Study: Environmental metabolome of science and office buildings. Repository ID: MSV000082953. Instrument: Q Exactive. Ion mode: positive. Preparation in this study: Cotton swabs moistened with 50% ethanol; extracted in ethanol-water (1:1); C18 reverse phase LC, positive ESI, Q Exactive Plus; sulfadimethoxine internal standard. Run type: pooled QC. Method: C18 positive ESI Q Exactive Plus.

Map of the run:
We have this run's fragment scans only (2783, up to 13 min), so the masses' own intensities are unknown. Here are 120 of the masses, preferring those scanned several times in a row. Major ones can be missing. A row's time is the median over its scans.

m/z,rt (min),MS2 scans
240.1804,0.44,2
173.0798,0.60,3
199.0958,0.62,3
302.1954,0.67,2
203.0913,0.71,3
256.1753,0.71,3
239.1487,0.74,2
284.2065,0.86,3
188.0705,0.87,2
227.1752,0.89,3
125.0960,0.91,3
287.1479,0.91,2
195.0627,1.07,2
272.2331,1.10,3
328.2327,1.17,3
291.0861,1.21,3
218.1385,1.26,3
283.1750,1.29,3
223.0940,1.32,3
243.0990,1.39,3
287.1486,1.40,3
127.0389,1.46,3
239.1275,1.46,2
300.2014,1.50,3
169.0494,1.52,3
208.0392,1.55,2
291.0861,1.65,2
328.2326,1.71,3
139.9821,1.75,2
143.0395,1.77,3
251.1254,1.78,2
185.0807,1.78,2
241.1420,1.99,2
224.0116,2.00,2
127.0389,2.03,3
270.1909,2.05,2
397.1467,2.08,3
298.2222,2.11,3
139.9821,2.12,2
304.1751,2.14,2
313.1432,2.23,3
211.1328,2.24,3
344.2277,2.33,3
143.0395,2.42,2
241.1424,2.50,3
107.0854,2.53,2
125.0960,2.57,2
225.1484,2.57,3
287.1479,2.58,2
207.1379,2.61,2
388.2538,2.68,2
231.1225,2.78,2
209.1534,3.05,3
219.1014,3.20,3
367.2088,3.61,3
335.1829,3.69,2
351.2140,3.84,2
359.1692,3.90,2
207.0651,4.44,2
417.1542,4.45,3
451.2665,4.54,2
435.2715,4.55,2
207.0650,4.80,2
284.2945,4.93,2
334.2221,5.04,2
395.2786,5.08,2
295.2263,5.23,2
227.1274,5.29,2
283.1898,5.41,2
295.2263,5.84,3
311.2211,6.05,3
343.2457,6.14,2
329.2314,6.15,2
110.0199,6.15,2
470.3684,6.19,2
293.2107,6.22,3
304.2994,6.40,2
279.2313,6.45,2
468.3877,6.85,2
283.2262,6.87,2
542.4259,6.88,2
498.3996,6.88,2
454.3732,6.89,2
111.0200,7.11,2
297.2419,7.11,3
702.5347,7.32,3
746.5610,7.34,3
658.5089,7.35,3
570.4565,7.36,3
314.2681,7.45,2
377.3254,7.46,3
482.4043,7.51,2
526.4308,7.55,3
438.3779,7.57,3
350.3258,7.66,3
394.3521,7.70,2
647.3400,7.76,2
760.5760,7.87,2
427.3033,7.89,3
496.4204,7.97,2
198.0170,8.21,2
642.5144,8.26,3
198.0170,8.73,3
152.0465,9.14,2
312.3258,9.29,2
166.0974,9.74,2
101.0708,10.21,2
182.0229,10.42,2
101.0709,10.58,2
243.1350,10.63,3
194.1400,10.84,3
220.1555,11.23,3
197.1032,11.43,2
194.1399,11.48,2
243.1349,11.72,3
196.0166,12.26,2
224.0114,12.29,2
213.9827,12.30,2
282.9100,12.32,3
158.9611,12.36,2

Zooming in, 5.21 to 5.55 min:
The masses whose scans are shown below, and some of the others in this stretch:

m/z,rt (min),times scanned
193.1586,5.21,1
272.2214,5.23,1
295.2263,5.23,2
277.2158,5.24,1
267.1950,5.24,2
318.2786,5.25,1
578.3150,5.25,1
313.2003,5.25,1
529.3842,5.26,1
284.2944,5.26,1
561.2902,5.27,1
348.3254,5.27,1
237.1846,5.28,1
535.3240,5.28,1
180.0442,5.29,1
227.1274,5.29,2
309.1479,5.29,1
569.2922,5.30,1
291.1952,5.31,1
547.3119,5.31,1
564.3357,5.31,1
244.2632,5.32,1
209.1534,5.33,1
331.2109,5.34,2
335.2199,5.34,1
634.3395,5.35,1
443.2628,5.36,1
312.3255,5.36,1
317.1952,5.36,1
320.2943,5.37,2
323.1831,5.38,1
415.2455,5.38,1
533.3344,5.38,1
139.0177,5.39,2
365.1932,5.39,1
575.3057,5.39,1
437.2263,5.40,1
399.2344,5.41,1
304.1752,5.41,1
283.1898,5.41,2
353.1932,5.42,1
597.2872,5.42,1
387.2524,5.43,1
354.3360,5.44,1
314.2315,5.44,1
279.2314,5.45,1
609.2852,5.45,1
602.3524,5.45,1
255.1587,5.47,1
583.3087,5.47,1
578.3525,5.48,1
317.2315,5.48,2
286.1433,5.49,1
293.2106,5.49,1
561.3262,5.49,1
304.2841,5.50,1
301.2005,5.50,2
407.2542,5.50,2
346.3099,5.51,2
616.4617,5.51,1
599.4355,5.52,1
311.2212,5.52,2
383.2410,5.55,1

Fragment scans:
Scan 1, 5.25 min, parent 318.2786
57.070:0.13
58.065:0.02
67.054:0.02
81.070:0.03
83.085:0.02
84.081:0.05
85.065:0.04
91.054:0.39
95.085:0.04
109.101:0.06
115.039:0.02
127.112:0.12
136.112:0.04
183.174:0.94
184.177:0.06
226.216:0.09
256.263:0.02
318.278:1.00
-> Likely formula C21H36NO ([M]+, ion C21H36NO+). Class: Benzene and substituted derivatives.
Peak formulas, by exact mass: 57.070 C4H9+ | 84.081 C5H10N+ | 91.054 C7H7+ | 95.085 C7H11+ | 109.101 C8H13+ | 127.112 C8H15O+ | 136.112 C9H14N+ | 183.174 C12H23O+ | 226.216 C14H28NO+ (C7H8 lost) | 318.278 C21H36NO+ (precursor)
Candidates for C21H36NO [M]+, with the chance of each: CCCCCCCC(=O)CCCC[N+](C)(C)Cc1ccccc1 (in silico) 0.19 | none of these 0.81

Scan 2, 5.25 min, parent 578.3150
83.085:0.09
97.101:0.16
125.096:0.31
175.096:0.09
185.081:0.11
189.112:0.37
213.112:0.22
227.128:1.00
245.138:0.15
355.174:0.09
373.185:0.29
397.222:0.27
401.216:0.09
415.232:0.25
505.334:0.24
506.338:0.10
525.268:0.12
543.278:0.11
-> Best ion formula, uncertain: C27H48NO12+.
Peak formulas, by exact mass: 83.085 C6H11+ | 97.101 C7H13+ | 125.096 C8H13O+ | 175.096 C8H15O4+ | 185.081 C9H13O4+ | 189.112 C9H17O4+ | 213.112 C11H17O4+ | 227.128 C12H19O4+ | 245.138 C12H21O5+ | 355.174 C18H27O7+ | 373.185 C18H29O8+ | 397.222 C21H33O7+ | 401.216 C20H33O8+ | 415.232 C21H35O8+ | 525.268 C27H41O10+ (2 H2O + NH3 lost) | 543.278 C27H43O11+ (H2O + NH3 lost)

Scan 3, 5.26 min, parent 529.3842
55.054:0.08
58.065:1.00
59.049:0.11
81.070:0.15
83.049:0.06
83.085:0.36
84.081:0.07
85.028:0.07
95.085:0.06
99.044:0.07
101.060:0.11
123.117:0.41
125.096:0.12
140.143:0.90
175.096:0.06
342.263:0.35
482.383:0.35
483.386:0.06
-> Likely formula C28H52N2O7 ([M+H]+, ion C28H53N2O7+).
Peak formulas, by exact mass: 55.054 C4H7+ | 58.065 C3H8N+ | 59.049 C3H7O+ | 81.070 C6H9+ | 83.049 C5H7O+ | 83.085 C6H11+ | 84.081 C5H10N+ | 85.028 C4H5O2+ | 95.085 C7H11+ | 99.044 C5H7O2+ | 101.060 C5H9O2+ | 123.117 C9H15+ | 125.096 C8H13O+ | 140.143 C9H18N+ | 175.096 C8H15O4+ | 342.263 C19H36NO4+

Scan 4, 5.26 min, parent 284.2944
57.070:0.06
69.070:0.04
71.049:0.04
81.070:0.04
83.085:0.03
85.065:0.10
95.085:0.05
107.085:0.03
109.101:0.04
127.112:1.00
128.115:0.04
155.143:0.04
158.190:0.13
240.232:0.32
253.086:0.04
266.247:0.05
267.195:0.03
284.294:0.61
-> Likely formula C18H37NO ([M+H]+, ion C18H38NO+).
Peak formulas, by exact mass: 57.070 C4H9+ | 69.070 C5H9+ | 71.049 C4H7O+ | 85.065 C5H9O+ | 95.085 C7H11+ | 109.101 C8H13+ | 127.112 C8H15O+ | 158.190 C10H24N+ | 240.232 C15H30NO+ (C3H8 lost) | 284.294 C18H38NO+ (precursor)

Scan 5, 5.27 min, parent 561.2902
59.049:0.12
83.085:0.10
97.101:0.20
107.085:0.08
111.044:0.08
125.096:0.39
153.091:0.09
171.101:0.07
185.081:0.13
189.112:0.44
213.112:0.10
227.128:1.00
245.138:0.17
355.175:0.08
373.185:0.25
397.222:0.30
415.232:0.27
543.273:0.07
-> Best ion formula, uncertain: C27H45O12+.
Peak formulas, by exact mass: 59.049 C3H7O+ | 83.085 C6H11+ | 97.101 C7H13+ | 107.085 C8H11+ | 111.044 C6H7O2+ | 125.096 C8H13O+ | 153.091 C9H13O2+ | 171.101 C9H15O3+ | 185.081 C9H13O4+ | 189.112 C9H17O4+ | 213.112 C11H17O4+ | 227.128 C12H19O4+ | 245.138 C12H21O5+ | 355.175 C18H27O7+ | 373.185 C18H29O8+ | 397.222 C21H33O7+ | 415.232 C21H35O8+

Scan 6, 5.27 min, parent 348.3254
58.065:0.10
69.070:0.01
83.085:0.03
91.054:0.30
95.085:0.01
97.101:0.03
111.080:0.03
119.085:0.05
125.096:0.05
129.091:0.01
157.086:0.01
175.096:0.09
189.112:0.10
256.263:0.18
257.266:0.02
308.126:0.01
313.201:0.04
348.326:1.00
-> Likely formula C23H42NO ([M]+, ion C23H42NO+). Class: Benzene and substituted derivatives.
Peak formulas, by exact mass: 58.065 C3H8N+ | 69.070 C5H9+ | 83.085 C6H11+ | 91.054 C7H7+ | 95.085 C7H11+ | 97.101 C7H13+ | 111.080 C7H11O+ | 119.085 C9H11+ | 125.096 C8H13O+ | 256.263 C16H34NO+ (C7H8 lost) | 348.326 C23H42NO+ (precursor)
Candidates for C23H42NO [M]+, with the chance of each: C[N+](C)(CCCCCCCCCCCCCCO)Cc1ccccc1 (in silico) 0.18 | none of these 0.82

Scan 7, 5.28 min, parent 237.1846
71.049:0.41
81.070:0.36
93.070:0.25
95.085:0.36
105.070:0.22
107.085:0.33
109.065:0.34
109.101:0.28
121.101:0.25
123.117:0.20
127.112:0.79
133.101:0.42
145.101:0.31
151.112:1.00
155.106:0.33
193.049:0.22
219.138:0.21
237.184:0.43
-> Ion formula C15H25O2+; adduct and structure open.
Peak formulas, by exact mass: 71.049 C4H7O+ | 81.070 C6H9+ | 93.070 C7H9+ | 95.085 C7H11+ | 105.070 C8H9+ | 107.085 C8H11+ | 109.065 C7H9O+ | 109.101 C8H13+ | 121.101 C9H13+ | 123.117 C9H15+ | 127.112 C8H15O+ | 133.101 C10H13+ | 151.112 C10H15O+ (C5H10O lost) | 155.106 C9H15O2+ (C6H10 lost) | 237.184 C15H25O2+ (precursor)

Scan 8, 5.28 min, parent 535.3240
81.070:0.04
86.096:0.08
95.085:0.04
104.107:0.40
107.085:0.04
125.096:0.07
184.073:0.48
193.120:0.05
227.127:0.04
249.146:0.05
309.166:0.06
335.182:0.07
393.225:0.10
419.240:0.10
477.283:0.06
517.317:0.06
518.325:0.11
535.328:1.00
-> Small ions: 125.096 C8H13O+, 107.085 C8H11+, 104.107 C5H14NO+, 95.085 C7H11+, 86.096 C5H12N+, 81.070 C6H9+.

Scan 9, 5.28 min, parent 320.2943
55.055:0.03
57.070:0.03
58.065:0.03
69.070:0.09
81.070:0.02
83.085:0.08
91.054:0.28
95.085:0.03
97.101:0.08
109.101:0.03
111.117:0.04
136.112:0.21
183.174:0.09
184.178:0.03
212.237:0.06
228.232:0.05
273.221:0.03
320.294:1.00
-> Ion formula C21H38NO+; adduct and structure open. Class: Benzene and substituted derivatives.
Peak formulas, by exact mass: 55.055 C4H7+ | 57.070 C4H9+ | 58.065 C3H8N+ | 69.070 C5H9+ | 81.070 C6H9+ | 83.085 C6H11+ | 91.054 C7H7+ | 95.085 C7H11+ | 97.101 C7H13+ | 109.101 C8H13+ | 111.117 C8H15+ | 136.112 C9H14N+ | 183.174 C12H23O+ | 212.237 C14H30N+ | 228.232 C14H30NO+ (C7H8 lost) | 320.294 C21H38NO+ (precursor)
Candidates for C21H38NO [M]+, with the chance of each: benzyl-(2-hydroxydodecyl)-dimethylazanium, CCCCCCCCCCC(O)C[N+](C)(C)Cc1ccccc1 0.10 | CCCCCCCCCCCC(O)[N+](C)(C)Cc1ccccc1 (in silico) 0.06 | none of these 0.84

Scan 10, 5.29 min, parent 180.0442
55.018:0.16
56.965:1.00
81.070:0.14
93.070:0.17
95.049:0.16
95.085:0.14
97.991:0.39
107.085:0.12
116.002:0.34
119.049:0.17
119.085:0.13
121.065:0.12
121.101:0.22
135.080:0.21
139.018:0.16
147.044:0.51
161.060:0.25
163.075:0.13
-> Small ions: 55.018 C3H3O+.

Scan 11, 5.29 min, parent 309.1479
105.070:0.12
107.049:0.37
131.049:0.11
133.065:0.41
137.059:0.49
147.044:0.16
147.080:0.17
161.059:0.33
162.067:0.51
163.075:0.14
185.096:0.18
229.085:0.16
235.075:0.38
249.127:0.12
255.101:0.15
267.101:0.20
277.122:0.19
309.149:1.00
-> Ion formula C20H21O3+; adduct and structure open.
Peak formulas, by exact mass: 105.070 C8H9+ | 107.049 C7H7O+ | 131.049 C9H7O+ | 133.065 C9H9O+ | 137.059 C8H9O2+ | 147.044 C9H7O2+ | 147.080 C10H11O+ | 161.059 C10H9O2+ | 162.067 C10H10O2+• | 163.075 C10H11O2+ | 185.096 C13H13O+ | 229.085 C14H13O3+ (C6H8 lost) | 235.075 C16H11O2+ (C4H10O lost) | 249.127 C18H17O+ (C2H4O2 lost) | 255.101 C16H15O3+ (C4H6 lost) | 267.101 C17H15O3+ (C3H6 lost) | 277.122 C19H17O2+ (CH4O lost) | 309.149 C20H21O3+ (precursor)

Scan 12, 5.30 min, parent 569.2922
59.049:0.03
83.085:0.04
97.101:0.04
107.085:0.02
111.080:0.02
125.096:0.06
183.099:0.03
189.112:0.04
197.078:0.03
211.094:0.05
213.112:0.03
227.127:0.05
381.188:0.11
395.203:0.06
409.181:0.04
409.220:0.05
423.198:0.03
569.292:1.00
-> Best ion formula, uncertain: C27H46NaO11+.
Peak formulas, by exact mass: 59.049 C3H7O+ | 83.085 C6H11+ | 97.101 C7H13+ | 107.085 C8H11+ | 111.080 C7H11O+ | 125.096 C8H13O+ | 183.099 C8H16NaO3+ | 189.112 C9H17O4+ | 197.078 C8H14NaO4+ | 211.094 C9H16NaO4+ | 213.112 C11H17O4+ | 227.127 C12H19O4+ | 381.188 C18H30NaO7+ | 395.203 C19H32NaO7+ | 409.220 C20H34NaO7+ | 423.198 C20H32NaO8+ | 569.292 C27H46NaO11+ (precursor)

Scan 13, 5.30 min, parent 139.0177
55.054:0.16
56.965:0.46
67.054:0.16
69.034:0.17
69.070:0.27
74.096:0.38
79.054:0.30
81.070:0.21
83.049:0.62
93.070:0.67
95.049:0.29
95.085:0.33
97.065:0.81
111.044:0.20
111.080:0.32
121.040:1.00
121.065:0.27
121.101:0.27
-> Small ions: 55.054 C4H7+.

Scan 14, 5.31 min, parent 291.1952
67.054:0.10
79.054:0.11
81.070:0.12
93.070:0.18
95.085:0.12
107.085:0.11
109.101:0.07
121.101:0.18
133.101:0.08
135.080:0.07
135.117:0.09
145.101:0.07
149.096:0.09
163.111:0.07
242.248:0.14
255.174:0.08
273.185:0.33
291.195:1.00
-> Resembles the [M+H-2H2O]+ spectrum of FA 18:2;O3 (m/z 293.2111); the precursor differs by -H2. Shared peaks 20, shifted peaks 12. Ion formula C18H27O3+. The scaffold is a hypothesis.
Peak formulas, by exact mass: 67.054 C5H7+ | 79.054 C6H7+ | 81.070 C6H9+ | 93.070 C7H9+ | 95.085 C7H11+ | 107.085 C8H11+ | 109.101 C8H13+ | 121.101 C9H13+ | 133.101 C10H13+ | 135.080 C9H11O+ | 135.117 C10H15+ | 145.101 C11H13+ | 149.096 C10H13O+ | 163.111 C11H15O+ | 255.174 C18H23O+ (2 H2O lost) | 273.185 C18H25O2+ (H2O lost) | 291.195 C18H27O3+ (precursor)

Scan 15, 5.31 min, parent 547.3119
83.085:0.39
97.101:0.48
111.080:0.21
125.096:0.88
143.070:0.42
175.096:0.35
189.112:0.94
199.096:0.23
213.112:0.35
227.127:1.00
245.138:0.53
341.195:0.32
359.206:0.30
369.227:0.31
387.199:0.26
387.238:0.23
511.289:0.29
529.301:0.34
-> Best ion formula, uncertain: C27H47O11+.
Peak formulas, by exact mass: 83.085 C6H11+ | 97.101 C7H13+ | 111.080 C7H11O+ | 125.096 C8H13O+ | 143.070 C7H11O3+ | 175.096 C8H15O4+ | 189.112 C9H17O4+ | 199.096 C10H15O4+ | 213.112 C11H17O4+ | 227.127 C12H19O4+ | 245.138 C12H21O5+ | 341.195 C18H29O6+ | 359.206 C18H31O7+ | 369.227 C20H33O6+ | 387.238 C20H35O7+ | 511.289 C27H43O9+ (2 H2O lost) | 529.301 C27H45O10+ (H2O lost)

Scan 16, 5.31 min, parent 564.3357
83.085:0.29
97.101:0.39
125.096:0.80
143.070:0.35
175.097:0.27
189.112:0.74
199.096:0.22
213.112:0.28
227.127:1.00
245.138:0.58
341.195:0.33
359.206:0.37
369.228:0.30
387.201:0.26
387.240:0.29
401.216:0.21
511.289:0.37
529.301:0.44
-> Best ion formula, uncertain: C27H50NO11+.
Peak formulas, by exact mass: 83.085 C6H11+ | 97.101 C7H13+ | 125.096 C8H13O+ | 143.070 C7H11O3+ | 175.097 C8H15O4+ | 189.112 C9H17O4+ | 199.096 C10H15O4+ | 213.112 C11H17O4+ | 227.127 C12H19O4+ | 245.138 C12H21O5+ | 341.195 C18H29O6+ | 359.206 C18H31O7+ | 369.228 C20H33O6+ | 387.201 C19H31O8+ | 401.216 C20H33O8+ | 511.289 C27H43O9+ (2 H2O + NH3 lost) | 529.301 C27H45O10+ (H2O + NH3 lost)

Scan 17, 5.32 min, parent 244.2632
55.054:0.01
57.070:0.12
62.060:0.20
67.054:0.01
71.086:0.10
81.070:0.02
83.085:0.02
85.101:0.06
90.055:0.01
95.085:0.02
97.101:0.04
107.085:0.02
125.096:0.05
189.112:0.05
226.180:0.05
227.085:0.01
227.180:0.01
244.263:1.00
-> Likely formula C15H33NO ([M+H]+, ion C15H34NO+).
Peak formulas, by exact mass: 55.054 C4H7+ | 57.070 C4H9+ | 62.060 C2H8NO+ | 67.054 C5H7+ | 71.086 C5H11+ | 81.070 C6H9+ | 83.085 C6H11+ | 85.101 C6H13+ | 95.085 C7H11+ | 97.101 C7H13+ | 244.263 C15H34NO+ (precursor)
Candidates for C15H33NO [M+H]+, with the chance of each: 2-(tridecan-2-ylamino)ethanol, CCCCCCCCCCCC(C)NCCO 0.23 | none of these 0.77

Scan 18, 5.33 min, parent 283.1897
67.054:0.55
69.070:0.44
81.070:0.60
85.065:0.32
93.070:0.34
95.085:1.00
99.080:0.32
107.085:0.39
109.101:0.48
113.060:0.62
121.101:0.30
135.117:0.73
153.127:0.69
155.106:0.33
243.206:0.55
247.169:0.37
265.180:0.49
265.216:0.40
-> Ion formula C16H27O4+; adduct and structure open.
Peak formulas, by exact mass: 67.054 C5H7+ | 69.070 C5H9+ | 81.070 C6H9+ | 85.065 C5H9O+ | 93.070 C7H9+ | 95.085 C7H11+ | 99.080 C6H11O+ | 107.085 C8H11+ | 109.101 C8H13+ | 113.060 C6H9O2+ | 121.101 C9H13+ | 135.117 C10H15+ | 153.127 C10H17O+ | 155.106 C9H15O2+ | 247.169 C16H23O2+ (2 H2O lost) | 265.180 C16H25O3+ (H2O lost)

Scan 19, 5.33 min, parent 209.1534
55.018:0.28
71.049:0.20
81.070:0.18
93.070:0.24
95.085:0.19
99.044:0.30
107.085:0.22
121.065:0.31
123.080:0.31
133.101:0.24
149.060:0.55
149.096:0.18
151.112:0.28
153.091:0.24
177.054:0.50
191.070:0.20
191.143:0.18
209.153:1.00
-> Likely formula C13H20O2 ([M+H]+, ion C13H21O2+).
Peak formulas, by exact mass: 55.018 C3H3O+ | 71.049 C4H7O+ | 81.070 C6H9+ | 93.070 C7H9+ | 95.085 C7H11+ | 99.044 C5H7O2+ | 107.085 C8H11+ | 121.065 C8H9O+ (C5H12O lost) | 123.080 C8H11O+ (C5H10O lost) | 133.101 C10H13+ (C3H8O2 lost) | 149.096 C10H13O+ (C3H8O lost) | 151.112 C10H15O+ (C3H6O lost) | 153.091 C9H13O2+ (C4H8 lost) | 191.143 C13H19O+ (H2O lost) | 209.153 C13H21O2+ (precursor)

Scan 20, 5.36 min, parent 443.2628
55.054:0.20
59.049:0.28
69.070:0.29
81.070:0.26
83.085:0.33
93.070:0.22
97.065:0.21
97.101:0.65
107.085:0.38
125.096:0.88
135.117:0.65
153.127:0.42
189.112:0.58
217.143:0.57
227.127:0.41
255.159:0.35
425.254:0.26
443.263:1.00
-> Ion formula C23H39O8+; adduct and structure open.
Peak formulas, by exact mass: 55.054 C4H7+ | 59.049 C3H7O+ | 69.070 C5H9+ | 81.070 C6H9+ | 83.085 C6H11+ | 93.070 C7H9+ | 97.065 C6H9O+ | 97.101 C7H13+ | 107.085 C8H11+ | 125.096 C8H13O+ | 135.117 C10H15+ | 153.127 C10H17O+ | 189.112 C9H17O4+ | 217.143 C11H21O4+ | 227.127 C12H19O4+ | 255.159 C14H23O4+ | 425.254 C23H37O7+ (H2O lost) | 443.263 C23H39O8+ (precursor)

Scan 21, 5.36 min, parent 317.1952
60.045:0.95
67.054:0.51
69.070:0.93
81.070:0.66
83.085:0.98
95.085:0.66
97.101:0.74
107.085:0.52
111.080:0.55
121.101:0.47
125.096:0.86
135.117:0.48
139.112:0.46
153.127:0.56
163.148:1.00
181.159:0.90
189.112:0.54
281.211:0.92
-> Likely formula C16H28O6 ([M+H]+, ion C16H29O6+). Class: Fatty Acyls.
Peak formulas, by exact mass: 67.054 C5H7+ | 69.070 C5H9+ | 81.070 C6H9+ | 83.085 C6H11+ | 95.085 C7H11+ | 97.101 C7H13+ | 107.085 C8H11+ | 111.080 C7H11O+ | 121.101 C9H13+ | 125.096 C8H13O+ | 135.117 C10H15+ | 139.112 C9H15O+ | 153.127 C10H17O+ | 163.148 C12H19+ | 181.159 C12H21O+ | 189.112 C9H17O4+
Candidates for C16H28O6 [M+H]+, with the chance of each: 12-(3-carboxypropanoyloxy)dodecanoic acid, O=C(O)CCCCCCCCCCCOC(=O)CCC(=O)O 0.20 | none of these 0.80

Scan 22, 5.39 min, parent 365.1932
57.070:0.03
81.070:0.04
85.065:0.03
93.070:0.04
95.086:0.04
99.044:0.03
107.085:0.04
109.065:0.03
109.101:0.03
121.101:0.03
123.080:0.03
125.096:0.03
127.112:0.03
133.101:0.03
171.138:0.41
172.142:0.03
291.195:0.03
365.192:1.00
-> Likely formula C18H30O6 ([M+Na]+, ion C18H30NaO6+).
Peak formulas, by exact mass: 57.070 C4H9+ | 81.070 C6H9+ | 85.065 C5H9O+ | 93.070 C7H9+ | 95.086 C7H11+ | 99.044 C5H7O2+ | 107.085 C8H11+ | 109.065 C7H9O+ | 109.101 C8H13+ | 121.101 C9H13+ | 123.080 C8H11O+ | 125.096 C8H13O+ | 127.112 C8H15O+ | 133.101 C10H13+ | 171.138 C10H19O2+ | 291.195 C18H27O3+ | 365.192 C18H30NaO6+ (precursor)

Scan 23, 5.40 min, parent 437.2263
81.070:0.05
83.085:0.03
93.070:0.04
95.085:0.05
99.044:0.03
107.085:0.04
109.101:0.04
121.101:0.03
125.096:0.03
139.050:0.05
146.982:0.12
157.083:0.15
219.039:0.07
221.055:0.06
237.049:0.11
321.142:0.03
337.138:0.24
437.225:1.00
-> Likely formula C18H39O8P ([M+Na]+, ion C18H39NaO8P+). Class: Organic phosphoric acids and derivatives.
Peak formulas, by exact mass: 81.070 C6H9+ | 83.085 C6H11+ | 93.070 C7H9+ | 95.085 C7H11+ | 99.044 C5H7O2+ | 107.085 C8H11+ | 109.101 C8H13+ | 121.101 C9H13+ | 125.096 C8H13O+ | 146.982 C2H5NaO4P+ | 157.083 C6H14NaO3+ | 219.039 C6H13NaO5P+ | 221.055 C6H15NaO5P+ | 237.049 C6H15NaO6P+ | 337.138 C12H27NaO7P+ | 437.225 C18H39NaO8P+ (precursor)
Candidates for C18H39O8P [M+Na]+, with the chance of each: bis(2-butoxyethyl) 2-(3-hydroxybutoxy)ethyl phosphate, CCCCOCCOP(=O)(OCCOCCCC)OCCOCCC(C)O 0.09 | bis(2-butoxyethyl) 2-(4-hydroxybutoxy)ethyl phosphate, CCCCOCCOP(=O)(OCCOCCCC)OCCOCCCCO 0.09 | none of these 0.82

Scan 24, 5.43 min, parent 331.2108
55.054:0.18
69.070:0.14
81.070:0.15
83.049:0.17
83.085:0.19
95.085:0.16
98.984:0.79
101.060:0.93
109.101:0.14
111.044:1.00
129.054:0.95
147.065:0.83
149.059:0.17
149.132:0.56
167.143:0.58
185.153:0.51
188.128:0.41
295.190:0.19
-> Likely formula C17H30O6 ([M+H]+, ion C17H31O6+).
Peak formulas, by exact mass: 55.054 C4H7+ | 69.070 C5H9+ | 81.070 C6H9+ | 83.049 C5H7O+ | 83.085 C6H11+ | 95.085 C7H11+ | 101.060 C5H9O2+ | 109.101 C8H13+ | 111.044 C6H7O2+ | 129.054 C6H9O3+ | 147.065 C6H11O4+ | 149.059 C9H9O2+ | 149.132 C11H17+ | 167.143 C11H19O+ | 185.153 C11H21O2+ | 295.190 C17H27O4+ (2 H2O lost)
Candidates for C17H30O6 [M+H]+, with the chance of each: O=C(O)CCCCCCCCCCOC(=O)CCCCC(=O)O (in silico) 0.08 | CCCCCCCCC(CC(=O)O)OC(=O)CCCCC(=O)O (in silico) 0.03 | none of these 0.89

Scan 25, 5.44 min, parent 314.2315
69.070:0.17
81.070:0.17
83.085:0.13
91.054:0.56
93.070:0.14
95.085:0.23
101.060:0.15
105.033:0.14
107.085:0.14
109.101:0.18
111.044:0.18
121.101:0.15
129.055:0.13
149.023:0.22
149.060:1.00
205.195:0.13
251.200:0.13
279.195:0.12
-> Best ion formula, uncertain: C17H32NO4+.
Peak formulas, by exact mass: 69.070 C5H9+ | 81.070 C6H9+ | 83.085 C6H11+ | 91.054 C7H7+ | 93.070 C7H9+ | 95.085 C7H11+ | 101.060 C5H9O2+ | 105.033 C7H5O+ | 107.085 C8H11+ | 109.101 C8H13+ | 111.044 C6H7O2+ | 121.101 C9H13+ | 129.055 C6H9O3+ | 149.060 C9H9O2+ | 205.195 C15H25+ | 251.200 C16H27O2+ (CH5NO2 lost) | 279.195 C17H27O3+ (H2O + NH3 lost)

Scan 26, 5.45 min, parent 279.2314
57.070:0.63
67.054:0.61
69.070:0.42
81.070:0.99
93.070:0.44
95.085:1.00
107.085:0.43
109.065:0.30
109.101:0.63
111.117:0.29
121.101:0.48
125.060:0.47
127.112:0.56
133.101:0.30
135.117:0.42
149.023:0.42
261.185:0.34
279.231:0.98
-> Ion formula C18H31O2+; adduct and structure open.
Peak formulas, by exact mass: 57.070 C4H9+ | 67.054 C5H7+ | 69.070 C5H9+ | 81.070 C6H9+ | 93.070 C7H9+ | 95.085 C7H11+ | 107.085 C8H11+ | 109.065 C7H9O+ | 109.101 C8H13+ | 111.117 C8H15+ | 121.101 C9H13+ | 125.060 C7H9O2+ | 127.112 C8H15O+ | 133.101 C10H13+ | 135.117 C10H15+ | 279.231 C18H31O2+ (precursor)

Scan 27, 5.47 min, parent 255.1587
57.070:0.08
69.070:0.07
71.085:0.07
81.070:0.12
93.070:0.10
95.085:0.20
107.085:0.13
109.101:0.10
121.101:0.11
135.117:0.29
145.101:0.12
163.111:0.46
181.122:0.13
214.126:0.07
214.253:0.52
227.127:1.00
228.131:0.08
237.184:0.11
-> Likely formula C14H22O4 ([M+H]+, ion C14H23O4+).
Peak formulas, by exact mass: 57.070 C4H9+ | 69.070 C5H9+ | 71.085 C5H11+ | 81.070 C6H9+ | 93.070 C7H9+ | 95.085 C7H11+ | 107.085 C8H11+ | 109.101 C8H13+ | 121.101 C9H13+ | 135.117 C10H15+ | 145.101 C11H13+ | 163.111 C11H15O+ (C3H8O3 lost) | 181.122 C11H17O2+ (C3H6O2 lost) | 227.127 C12H19O4+ (C2H4 lost)

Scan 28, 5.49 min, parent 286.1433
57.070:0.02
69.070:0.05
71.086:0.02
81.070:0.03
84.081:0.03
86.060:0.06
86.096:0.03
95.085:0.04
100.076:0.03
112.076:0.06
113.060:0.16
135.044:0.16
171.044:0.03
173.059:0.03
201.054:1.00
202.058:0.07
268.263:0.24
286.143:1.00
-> Level 3: C17H19NO3 | [M+H]+ | Piperine or isomer | O=C(C=CC=Cc1ccc2c(c1)OCO2)N1CCCCC1. Class: Alkaloids and derivatives.
Peak formulas, by exact mass: 69.070 C5H9+ | 84.081 C5H10N+ | 86.096 C5H12N+ | 112.076 C6H10NO+ | 135.044 C8H7O2+ | 171.044 C11H7O2+ | 173.059 C11H9O2+ | 201.054 C12H9O3+ (C5H11N lost) | 286.143 C17H20NO3+ (precursor)

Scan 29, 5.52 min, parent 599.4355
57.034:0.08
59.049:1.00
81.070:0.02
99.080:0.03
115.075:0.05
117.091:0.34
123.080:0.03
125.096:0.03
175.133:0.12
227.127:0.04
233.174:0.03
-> [M+H]+, C30H62O11, CC(O)COC(C)COC(C)COC(C)COC(C)COC(C)COC(C)COC(C)COC(C)COC(C)CO, PPG (10) [level 2]. Class: Organooxygen compounds.
Peak formulas, by exact mass: 57.034 C3H5O+ | 59.049 C3H7O+ | 99.080 C6H11O+ | 115.075 C6H11O2+ | 117.091 C6H13O2+ | 175.133 C9H19O3+ | 233.174 C12H25O4+

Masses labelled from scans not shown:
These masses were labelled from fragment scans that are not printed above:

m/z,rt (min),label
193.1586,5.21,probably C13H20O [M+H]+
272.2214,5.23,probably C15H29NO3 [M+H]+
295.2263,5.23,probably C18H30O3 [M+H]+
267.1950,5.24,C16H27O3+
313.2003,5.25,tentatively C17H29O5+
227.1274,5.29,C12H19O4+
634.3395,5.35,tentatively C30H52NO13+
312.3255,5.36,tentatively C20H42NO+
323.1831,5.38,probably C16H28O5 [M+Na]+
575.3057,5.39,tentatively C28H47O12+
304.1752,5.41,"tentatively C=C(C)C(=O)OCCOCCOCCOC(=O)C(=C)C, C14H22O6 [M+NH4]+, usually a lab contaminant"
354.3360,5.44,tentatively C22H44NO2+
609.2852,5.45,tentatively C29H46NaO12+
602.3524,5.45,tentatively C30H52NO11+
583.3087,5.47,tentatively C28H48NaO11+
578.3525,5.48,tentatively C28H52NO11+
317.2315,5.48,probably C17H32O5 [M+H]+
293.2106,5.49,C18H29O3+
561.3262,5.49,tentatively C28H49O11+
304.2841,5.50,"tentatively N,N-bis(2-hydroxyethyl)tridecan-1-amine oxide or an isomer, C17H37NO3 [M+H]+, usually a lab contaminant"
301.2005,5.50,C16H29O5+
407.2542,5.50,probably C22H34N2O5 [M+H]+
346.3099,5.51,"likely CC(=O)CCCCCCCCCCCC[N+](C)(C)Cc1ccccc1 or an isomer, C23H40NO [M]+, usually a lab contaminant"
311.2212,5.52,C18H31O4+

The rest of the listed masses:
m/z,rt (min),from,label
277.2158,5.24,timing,probably [M+H-H2O]+ of the molecule that gives 295.2263 (C18H30O3)
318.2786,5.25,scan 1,probably C21H36NO [M]+
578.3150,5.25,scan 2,tentatively C27H48NO12+
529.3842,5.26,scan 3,probably C28H52N2O7 [M+H]+
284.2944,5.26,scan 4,probably C18H37NO [M+H]+
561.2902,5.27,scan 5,tentatively C27H45O12+
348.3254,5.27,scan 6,probably C23H42NO [M]+
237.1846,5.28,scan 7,C15H25O2+
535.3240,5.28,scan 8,not assigned
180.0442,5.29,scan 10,not assigned
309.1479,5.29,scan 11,C20H21O3+
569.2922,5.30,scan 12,tentatively C27H46NaO11+
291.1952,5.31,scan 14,C18H27O3+
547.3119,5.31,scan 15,tentatively C27H47O11+
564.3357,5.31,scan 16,tentatively C27H50NO11+
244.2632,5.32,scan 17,probably C15H33NO [M+H]+
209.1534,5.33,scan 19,probably C13H20O2 [M+H]+
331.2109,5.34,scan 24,probably C17H30O6 [M+H]+
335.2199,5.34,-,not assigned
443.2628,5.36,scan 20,C23H39O8+
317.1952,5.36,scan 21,probably C16H28O6 [M+H]+
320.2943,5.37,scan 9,C21H38NO+
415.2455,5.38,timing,probably [M+H]+ of the molecule that gives 437.2263 (C18H39O8P)
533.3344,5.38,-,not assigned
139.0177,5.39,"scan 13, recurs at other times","not assigned (perhaps background, or a peak's tail)"
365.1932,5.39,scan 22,probably C18H30O6 [M+Na]+
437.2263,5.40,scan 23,probably C18H39O8P [M+Na]+
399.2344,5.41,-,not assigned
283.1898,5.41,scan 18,C16H27O4+
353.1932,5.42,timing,probably [M+Na]+ of the molecule that gives 331.2109 (C17H30O6)
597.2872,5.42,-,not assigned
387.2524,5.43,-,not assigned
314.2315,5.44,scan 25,tentatively C17H32NO4+
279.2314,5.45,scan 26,C18H31O2+
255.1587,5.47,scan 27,probably C14H22O4 [M+H]+
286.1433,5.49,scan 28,"tentatively Piperine or an isomer, C17H19NO3 [M+H]+"
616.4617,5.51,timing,"probably [M+NH4]+ of the molecule that gives 599.4355 (putatively PPG (10)), usually a lab contaminant"
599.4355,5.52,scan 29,"putatively PPG (10), C30H62O11 [M+H]+, usually a lab contaminant"
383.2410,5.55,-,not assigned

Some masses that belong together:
- At 5.23 min, 2 masses probably come from one molecule, C18H30O3: 295.2263 [M+H]+ and 277.2158 [M+H-H2O]+.
- At 5.34 min, 2 masses probably come from one molecule, C17H30O6: 331.2109 [M+H]+ and 353.1932 [M+Na]+.
- At 5.40 min, 2 masses probably come from one molecule, C18H39O8P: 437.2263 [M+Na]+ and 415.2455 [M+H]+.
- At 5.52 min, 2 masses probably come from one molecule, putatively PPG (10) (C30H62O11), usually a lab contaminant: 599.4355 [M+H]+ and 616.4617 [M+NH4]+.